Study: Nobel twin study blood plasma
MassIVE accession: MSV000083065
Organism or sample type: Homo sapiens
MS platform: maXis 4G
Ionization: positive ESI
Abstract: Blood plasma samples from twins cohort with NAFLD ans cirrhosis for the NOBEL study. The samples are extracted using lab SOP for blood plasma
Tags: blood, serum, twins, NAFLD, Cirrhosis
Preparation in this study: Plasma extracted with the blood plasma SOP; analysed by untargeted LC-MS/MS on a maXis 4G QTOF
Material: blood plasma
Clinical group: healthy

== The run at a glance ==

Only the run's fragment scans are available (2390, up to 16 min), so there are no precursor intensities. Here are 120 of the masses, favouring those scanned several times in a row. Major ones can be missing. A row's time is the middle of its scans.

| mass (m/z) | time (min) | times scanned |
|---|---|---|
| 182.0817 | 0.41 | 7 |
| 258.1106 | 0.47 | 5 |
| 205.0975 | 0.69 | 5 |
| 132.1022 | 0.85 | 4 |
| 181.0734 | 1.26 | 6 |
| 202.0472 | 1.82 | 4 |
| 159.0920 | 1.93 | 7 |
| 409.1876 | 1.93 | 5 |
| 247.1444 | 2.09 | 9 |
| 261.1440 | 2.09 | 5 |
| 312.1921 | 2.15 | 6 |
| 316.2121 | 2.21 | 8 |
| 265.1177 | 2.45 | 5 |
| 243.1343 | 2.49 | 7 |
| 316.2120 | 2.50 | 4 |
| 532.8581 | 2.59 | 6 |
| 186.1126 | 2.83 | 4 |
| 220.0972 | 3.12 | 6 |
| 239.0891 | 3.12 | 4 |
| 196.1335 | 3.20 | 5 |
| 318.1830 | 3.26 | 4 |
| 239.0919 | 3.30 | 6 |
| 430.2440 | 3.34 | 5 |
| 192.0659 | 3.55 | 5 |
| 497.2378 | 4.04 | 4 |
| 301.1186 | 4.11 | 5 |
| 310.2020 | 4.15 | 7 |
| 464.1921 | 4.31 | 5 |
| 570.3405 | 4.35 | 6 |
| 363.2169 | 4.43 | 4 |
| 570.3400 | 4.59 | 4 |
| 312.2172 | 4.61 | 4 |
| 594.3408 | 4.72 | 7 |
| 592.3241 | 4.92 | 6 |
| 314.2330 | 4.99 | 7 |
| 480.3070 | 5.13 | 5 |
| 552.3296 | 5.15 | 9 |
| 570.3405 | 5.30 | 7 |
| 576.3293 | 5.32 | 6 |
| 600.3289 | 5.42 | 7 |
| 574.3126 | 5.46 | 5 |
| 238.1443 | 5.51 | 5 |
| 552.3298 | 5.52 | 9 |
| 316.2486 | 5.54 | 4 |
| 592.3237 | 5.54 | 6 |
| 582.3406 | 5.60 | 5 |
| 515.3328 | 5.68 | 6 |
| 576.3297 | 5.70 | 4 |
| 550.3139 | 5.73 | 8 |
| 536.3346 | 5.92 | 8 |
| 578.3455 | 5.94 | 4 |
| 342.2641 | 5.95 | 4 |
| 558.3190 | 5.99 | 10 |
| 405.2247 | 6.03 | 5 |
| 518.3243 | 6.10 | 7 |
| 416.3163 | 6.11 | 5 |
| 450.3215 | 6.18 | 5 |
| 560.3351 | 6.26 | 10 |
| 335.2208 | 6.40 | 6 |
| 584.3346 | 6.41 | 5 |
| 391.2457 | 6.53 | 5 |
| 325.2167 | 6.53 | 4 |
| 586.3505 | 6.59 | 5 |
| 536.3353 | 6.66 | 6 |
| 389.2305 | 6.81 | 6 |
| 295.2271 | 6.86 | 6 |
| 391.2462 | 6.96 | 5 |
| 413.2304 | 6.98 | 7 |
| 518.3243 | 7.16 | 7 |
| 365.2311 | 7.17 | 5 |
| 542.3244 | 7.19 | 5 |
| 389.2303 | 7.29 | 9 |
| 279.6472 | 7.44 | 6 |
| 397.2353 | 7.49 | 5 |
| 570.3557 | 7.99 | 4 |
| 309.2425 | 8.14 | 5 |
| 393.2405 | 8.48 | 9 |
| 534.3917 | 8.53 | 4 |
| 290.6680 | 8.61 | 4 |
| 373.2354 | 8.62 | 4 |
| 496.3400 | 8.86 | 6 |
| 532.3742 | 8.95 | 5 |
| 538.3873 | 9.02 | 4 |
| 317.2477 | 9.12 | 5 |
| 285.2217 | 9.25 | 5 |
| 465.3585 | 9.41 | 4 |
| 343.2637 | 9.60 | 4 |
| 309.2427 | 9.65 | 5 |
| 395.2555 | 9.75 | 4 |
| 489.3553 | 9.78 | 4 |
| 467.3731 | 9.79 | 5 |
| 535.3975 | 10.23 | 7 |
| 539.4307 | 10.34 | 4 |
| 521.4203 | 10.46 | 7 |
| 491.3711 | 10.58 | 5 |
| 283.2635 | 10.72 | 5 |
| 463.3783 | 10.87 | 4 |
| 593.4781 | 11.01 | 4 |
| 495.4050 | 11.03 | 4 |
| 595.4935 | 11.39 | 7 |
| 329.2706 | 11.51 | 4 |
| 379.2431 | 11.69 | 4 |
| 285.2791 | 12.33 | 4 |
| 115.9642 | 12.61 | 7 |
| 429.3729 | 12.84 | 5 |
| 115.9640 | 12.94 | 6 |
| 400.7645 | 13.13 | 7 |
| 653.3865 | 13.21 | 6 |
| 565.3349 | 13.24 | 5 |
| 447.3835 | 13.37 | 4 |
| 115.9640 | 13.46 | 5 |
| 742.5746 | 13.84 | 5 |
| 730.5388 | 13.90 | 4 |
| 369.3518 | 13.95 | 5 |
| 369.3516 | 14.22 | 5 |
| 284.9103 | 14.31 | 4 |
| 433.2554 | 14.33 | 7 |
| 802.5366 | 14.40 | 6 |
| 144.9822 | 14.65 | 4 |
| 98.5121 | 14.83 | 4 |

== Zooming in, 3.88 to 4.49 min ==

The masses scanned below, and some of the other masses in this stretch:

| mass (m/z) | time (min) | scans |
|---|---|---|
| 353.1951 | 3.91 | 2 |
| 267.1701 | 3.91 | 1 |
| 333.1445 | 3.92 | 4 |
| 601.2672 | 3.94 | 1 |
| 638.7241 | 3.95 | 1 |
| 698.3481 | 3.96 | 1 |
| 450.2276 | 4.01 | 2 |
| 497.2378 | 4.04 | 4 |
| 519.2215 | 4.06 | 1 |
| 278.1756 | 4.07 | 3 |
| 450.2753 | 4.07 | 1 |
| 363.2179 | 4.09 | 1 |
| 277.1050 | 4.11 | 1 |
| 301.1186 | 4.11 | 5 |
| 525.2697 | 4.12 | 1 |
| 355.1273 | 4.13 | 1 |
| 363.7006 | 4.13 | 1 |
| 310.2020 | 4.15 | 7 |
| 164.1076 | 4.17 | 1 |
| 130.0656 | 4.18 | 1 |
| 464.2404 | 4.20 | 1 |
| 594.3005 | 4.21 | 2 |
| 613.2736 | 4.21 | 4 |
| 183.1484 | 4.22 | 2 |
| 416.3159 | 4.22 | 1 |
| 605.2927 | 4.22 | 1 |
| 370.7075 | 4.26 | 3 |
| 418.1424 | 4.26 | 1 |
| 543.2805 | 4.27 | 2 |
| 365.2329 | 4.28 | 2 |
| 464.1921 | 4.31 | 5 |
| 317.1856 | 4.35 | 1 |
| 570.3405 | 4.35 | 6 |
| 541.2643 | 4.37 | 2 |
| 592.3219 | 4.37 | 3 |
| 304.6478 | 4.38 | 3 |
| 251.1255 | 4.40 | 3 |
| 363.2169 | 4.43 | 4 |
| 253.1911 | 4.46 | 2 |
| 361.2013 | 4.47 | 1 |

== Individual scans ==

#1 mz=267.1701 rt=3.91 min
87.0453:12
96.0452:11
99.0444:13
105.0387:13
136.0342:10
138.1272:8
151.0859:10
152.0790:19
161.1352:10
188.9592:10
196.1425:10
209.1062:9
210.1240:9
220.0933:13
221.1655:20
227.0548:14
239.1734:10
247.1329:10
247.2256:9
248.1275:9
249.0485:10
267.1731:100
Mass differences fit CH2O2 to 221.1655, C5H7NO3 to 138.1272. Low-mass fragments fit 138.1272 C9H16N+, 99.0444 C5H7O2+. No confident formula. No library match.

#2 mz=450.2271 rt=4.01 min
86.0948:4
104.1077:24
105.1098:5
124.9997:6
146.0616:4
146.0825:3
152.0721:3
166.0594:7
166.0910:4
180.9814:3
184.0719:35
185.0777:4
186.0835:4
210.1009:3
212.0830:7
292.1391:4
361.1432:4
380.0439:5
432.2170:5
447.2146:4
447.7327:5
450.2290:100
Mass differences fit H2O to 432.2170. No confident formula. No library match.

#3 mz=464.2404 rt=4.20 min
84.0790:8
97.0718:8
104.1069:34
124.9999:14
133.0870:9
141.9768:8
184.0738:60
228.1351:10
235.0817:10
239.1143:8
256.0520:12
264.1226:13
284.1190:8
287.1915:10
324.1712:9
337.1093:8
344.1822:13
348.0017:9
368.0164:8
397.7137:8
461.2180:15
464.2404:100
Low-mass fragments fit 104.1069 C5H14NO+. Possible markers: 104.1069 (choline). Ranked ion formulas (unconfirmed): C21H39NO8P+, score 0.30. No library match.

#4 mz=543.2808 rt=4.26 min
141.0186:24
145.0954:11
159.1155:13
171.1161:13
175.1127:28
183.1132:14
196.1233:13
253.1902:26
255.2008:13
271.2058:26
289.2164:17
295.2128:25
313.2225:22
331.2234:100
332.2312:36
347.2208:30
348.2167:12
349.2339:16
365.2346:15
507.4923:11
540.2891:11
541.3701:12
Composition C27H43O11+; not identified further. This scan alone may not settle the call.

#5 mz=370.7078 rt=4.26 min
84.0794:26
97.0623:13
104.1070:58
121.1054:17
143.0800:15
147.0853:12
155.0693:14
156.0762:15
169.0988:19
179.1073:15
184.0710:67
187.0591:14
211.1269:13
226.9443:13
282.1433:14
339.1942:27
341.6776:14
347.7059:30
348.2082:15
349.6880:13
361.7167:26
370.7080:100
Low-mass fragments fit 156.0762 C6H10N3O2+, 104.1070 C5H14NO+. Possible markers: 104.1070 (choline). No confident formula. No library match.

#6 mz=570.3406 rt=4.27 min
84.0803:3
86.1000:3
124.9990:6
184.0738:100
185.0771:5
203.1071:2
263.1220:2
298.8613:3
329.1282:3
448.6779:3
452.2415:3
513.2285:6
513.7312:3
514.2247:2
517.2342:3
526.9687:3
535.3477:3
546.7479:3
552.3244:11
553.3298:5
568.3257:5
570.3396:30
Tentatively the lipid LPC 18:1;O3 (C26H52NO10P, [M+H]+). This scan alone may not settle the call.
Annotated peaks: 124.9990 = C2H6O4P+; 570.3396 = precursor

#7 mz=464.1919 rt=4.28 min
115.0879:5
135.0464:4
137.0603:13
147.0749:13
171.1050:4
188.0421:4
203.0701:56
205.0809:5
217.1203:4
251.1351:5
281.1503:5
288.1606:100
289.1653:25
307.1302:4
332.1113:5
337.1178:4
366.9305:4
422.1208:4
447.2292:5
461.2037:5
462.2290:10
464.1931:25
Ion formula probably C23H30NO9+.
Annotated peaks: 137.0603 = C8H9O2+; 203.0701 = C12H11O3+; 288.1606 = C17H22NO3+; 464.1931 = precursor

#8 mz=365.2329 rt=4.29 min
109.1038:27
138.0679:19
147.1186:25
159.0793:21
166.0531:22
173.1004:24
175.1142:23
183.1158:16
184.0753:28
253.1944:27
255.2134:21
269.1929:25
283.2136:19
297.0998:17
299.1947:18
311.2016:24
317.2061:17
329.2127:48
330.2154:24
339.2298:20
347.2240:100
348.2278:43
C21H33O5+; most likely C21H32O5 as [M+H]+. No structure assigned. Some main peaks are unassigned, so the spectrum may be mixed.

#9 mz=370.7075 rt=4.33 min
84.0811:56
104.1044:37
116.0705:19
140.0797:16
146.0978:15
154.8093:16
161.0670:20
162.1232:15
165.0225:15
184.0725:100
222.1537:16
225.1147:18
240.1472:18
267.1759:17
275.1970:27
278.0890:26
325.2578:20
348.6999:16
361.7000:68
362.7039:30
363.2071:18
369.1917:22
Low-mass fragments fit 162.1232 C6H16N3O2+, 116.0705 C5H10NO2+, 84.0811 C5H10N+. Possible markers: 84.0811 (lysine or pipecolate immonium). No confident formula. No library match.

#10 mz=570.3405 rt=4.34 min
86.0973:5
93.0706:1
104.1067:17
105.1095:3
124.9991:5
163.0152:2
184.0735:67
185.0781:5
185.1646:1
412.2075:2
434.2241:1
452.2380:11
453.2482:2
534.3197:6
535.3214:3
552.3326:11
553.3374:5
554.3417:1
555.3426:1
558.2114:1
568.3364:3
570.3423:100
Tentatively the lipid LPC 18:1;O3 (C26H52NO10P, [M+H]+).
Annotated peaks: 86.0973 = C5H12N+; 104.1067 = C5H14NO+; 124.9991 = C2H6O4P+; 534.3197 = C26H49NO8P+ loss of 2 H2O; 570.3423 = precursor

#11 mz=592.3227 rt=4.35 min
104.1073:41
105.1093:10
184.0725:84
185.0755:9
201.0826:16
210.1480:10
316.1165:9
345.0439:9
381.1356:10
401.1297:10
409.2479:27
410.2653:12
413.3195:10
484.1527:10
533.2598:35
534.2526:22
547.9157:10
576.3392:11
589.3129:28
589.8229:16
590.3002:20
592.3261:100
Elutes with scan 6, and together they fit one molecule, C26H52NO10P, as [M+H]+ there and [M+Na]+ here. Without that clue: Ion formula probably C28H51NO10P+. This scan alone may not settle the call.

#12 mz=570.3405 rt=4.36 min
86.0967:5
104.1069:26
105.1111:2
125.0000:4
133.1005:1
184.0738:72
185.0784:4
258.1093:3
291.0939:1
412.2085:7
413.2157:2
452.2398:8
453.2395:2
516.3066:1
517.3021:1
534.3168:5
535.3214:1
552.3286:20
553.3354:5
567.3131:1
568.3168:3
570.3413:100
Tentatively the lipid LPC 18:1;O3 (C26H52NO10P, [M+H]+).
Annotated peaks: 86.0967 = C5H12N+; 104.1069 = C5H14NO+; 125.0000 = C2H6O4P+; 258.1093 = C8H21NO6P+; 412.2085 = C17H35NO8P+; 452.2398 = C20H39NO8P+; 552.3286 = C26H51NO9P+ loss of H2O; 570.3413 = precursor

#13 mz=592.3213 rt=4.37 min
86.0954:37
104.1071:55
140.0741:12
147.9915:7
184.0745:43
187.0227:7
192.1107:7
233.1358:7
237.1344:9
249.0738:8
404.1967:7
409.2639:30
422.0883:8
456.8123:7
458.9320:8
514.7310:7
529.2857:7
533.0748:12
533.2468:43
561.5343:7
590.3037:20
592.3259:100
Comes out with scan 6, and the two masses fit one molecule, C26H52NO10P, as [M+H]+ there and [M+Na]+ here. Going by this scan only: Mass differences fit C3H9N to 533.2468. Low-mass fragments fit 104.1071 C5H14NO+. Possible markers: 104.1071 (choline). No confident formula. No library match.

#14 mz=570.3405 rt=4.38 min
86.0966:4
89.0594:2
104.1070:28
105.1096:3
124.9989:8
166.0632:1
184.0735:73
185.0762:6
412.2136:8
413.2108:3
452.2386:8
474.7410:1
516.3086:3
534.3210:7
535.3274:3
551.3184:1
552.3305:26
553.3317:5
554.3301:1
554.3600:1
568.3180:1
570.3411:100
Tentatively the lipid LPC 18:1;O3 (C26H52NO10P, [M+H]+).
Annotated peaks: 86.0966 = C5H12N+; 104.1070 = C5H14NO+; 124.9989 = C2H6O4P+; 534.3210 = C26H49NO8P+ loss of 2 H2O; 552.3305 = C26H51NO9P+ loss of H2O; 570.3411 = precursor

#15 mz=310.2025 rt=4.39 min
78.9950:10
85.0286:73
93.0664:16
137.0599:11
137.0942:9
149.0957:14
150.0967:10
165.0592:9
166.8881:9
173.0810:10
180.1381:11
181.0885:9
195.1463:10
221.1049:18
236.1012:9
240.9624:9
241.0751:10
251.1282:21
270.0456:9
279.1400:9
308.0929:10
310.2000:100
Composition C17H28NO4+; not identified further. This scan alone may not settle the call.

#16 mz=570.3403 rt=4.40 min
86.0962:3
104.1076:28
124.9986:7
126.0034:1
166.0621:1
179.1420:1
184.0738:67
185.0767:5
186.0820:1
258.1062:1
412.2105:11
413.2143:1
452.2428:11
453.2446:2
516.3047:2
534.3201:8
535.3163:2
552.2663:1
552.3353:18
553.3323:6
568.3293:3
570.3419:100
Tentatively the lipid LPC 18:1;O3 (C26H52NO10P, [M+H]+).
Annotated peaks: 86.0962 = C5H12N+; 104.1076 = C5H14NO+; 412.2105 = C17H35NO8P+; 534.3201 = C26H49NO8P+ loss of 2 H2O; 570.3419 = precursor

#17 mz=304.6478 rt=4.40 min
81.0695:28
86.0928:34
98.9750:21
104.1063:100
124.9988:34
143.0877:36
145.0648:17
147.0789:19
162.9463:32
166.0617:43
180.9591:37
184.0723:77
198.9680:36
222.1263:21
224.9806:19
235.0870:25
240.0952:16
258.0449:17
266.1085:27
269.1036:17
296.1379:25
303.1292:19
Low-mass fragments fit 104.1063 C5H14NO+, 81.0695 C6H9+. Possible markers: 104.1063 (choline). No confident formula. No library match.

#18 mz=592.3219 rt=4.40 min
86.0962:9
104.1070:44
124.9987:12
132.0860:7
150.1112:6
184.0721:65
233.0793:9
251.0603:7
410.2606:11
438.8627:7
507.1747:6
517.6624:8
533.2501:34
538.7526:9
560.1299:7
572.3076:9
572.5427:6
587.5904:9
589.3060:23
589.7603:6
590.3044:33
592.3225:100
Appears at about the same time as scan 6, and together they fit one molecule, C26H52NO10P, as [M+H]+ there and [M+Na]+ here. Going by this scan only: C28H51NO10P+; most likely C28H50NO10P as [M+H]+. No structure assigned. This scan alone may not settle the call.
Ranked candidates for C28H50NO10P [M+H]+: 0.27 2-(prostaglandin H2)-glycero-3-phosphocholine, CCCCCC(O)C=CC1C2CC(OO2)C1CC=CCCCC(=O)OC(CO)COP(=O)([O-])OCC[N+](C)(C)C; 0.25 2-(prostaglandin E2)-glycero-3-phosphocholine, CCCCCC(O)C=CC1C(O)CC(=O)C1CC=CCCCC(=O)OC(CO)COP(=O)([O-])OCC[N+](C)(C)C; 0.48 none of these
Annotated peaks: 86.0962 = C5H12N+; 104.1070 = C5H14NO+; 233.0793 = C6H18O7P+; 533.2501 = C25H42O10P+ loss of C3H9N; 592.3225 = precursor

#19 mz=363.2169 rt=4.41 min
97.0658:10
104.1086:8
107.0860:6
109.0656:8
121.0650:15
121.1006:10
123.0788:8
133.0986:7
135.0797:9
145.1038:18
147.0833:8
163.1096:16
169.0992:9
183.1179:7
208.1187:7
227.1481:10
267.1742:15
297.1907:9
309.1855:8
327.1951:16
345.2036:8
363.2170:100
Composition C21H31O5+; not identified further.

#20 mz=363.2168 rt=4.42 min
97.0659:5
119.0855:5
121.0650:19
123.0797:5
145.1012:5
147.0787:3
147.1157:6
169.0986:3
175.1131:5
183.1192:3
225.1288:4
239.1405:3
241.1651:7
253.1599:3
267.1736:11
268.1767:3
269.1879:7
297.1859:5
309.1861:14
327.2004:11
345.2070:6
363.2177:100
Likely Hydrocortisone, CC12CCC(=O)C=C1CCC1C2C(O)CC2(C)C1CCC2(O)C(=O)CO or a close isomer (C21H30O5, [M+H]+).

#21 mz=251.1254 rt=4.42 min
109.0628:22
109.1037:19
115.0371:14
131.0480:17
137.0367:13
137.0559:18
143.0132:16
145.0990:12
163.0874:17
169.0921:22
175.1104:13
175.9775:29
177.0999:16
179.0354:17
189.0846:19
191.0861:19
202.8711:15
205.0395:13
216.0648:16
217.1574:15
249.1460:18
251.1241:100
Ion formula probably C12H20NaO4+. Some main peaks are unassigned, so the spectrum may be mixed.

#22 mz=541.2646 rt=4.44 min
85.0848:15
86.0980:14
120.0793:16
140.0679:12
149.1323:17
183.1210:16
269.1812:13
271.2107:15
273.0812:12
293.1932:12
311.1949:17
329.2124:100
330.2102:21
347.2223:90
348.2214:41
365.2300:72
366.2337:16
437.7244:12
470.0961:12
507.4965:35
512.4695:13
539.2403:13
Low-mass fragments fit 149.1323 C11H17+. No confident formula. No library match.

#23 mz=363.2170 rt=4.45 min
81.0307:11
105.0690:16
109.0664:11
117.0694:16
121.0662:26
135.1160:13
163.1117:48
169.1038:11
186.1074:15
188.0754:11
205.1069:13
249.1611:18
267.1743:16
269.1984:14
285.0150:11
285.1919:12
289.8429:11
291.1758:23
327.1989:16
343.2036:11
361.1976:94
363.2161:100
Ion formula probably C21H31O5+.

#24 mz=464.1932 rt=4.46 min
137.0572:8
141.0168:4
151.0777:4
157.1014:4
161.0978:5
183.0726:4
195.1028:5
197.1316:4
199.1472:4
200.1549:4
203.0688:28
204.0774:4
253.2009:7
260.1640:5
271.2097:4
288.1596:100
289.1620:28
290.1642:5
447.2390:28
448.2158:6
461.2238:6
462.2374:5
Ion formula probably C23H30NO9+. This scan alone may not settle the call.
Annotated peaks: 157.1014 = C12H13+; 199.1472 = C15H19+; 260.1640 = C16H22NO2+; 288.1596 = C17H22NO3+

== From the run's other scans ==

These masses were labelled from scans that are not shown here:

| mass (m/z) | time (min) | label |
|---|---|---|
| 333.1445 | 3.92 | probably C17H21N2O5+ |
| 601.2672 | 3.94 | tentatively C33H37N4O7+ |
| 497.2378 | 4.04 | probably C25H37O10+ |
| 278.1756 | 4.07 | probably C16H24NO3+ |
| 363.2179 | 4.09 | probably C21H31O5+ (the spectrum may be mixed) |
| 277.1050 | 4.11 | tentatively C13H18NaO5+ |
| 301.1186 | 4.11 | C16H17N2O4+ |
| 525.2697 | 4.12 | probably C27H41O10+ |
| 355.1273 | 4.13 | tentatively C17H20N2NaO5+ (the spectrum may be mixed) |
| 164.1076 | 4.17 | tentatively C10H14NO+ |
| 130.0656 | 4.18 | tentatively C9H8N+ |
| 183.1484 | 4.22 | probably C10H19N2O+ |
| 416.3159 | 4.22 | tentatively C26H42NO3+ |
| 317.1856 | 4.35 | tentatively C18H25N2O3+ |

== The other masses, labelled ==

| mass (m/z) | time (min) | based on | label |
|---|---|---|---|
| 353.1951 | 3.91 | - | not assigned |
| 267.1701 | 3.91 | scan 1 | not assigned |
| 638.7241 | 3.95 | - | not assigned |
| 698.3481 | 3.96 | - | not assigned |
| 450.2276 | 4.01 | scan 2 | not assigned |
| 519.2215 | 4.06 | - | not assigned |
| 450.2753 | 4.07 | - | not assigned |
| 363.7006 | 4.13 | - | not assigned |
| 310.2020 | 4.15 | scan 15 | probably C17H28NO4+ |
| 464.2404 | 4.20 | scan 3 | not assigned |
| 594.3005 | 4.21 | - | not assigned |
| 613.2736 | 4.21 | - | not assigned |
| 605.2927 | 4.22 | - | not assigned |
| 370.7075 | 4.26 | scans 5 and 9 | not assigned |
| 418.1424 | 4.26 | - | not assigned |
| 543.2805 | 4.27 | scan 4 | probably C27H43O11+ |
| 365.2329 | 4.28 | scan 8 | probably C21H32O5 [M+H]+ (the spectrum may be mixed) |
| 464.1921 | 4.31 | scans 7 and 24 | tentatively C23H30NO9+ |
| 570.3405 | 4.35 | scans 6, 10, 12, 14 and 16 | tentatively LPC 18:1;O3, C26H52NO10P [M+H]+ |
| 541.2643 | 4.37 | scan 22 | not assigned |
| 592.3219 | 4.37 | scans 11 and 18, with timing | probably C28H50NO10P [M+H]+, though it may just be [M+Na]+ of the molecule that gives 570.3405 (tentatively LPC 18:1;O3) |
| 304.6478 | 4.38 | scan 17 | not assigned |
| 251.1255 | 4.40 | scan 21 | tentatively C12H20NaO4+ (the spectrum may be mixed) |
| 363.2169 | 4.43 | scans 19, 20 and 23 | likely Hydrocortisone or an isomer, C21H30O5 [M+H]+ |
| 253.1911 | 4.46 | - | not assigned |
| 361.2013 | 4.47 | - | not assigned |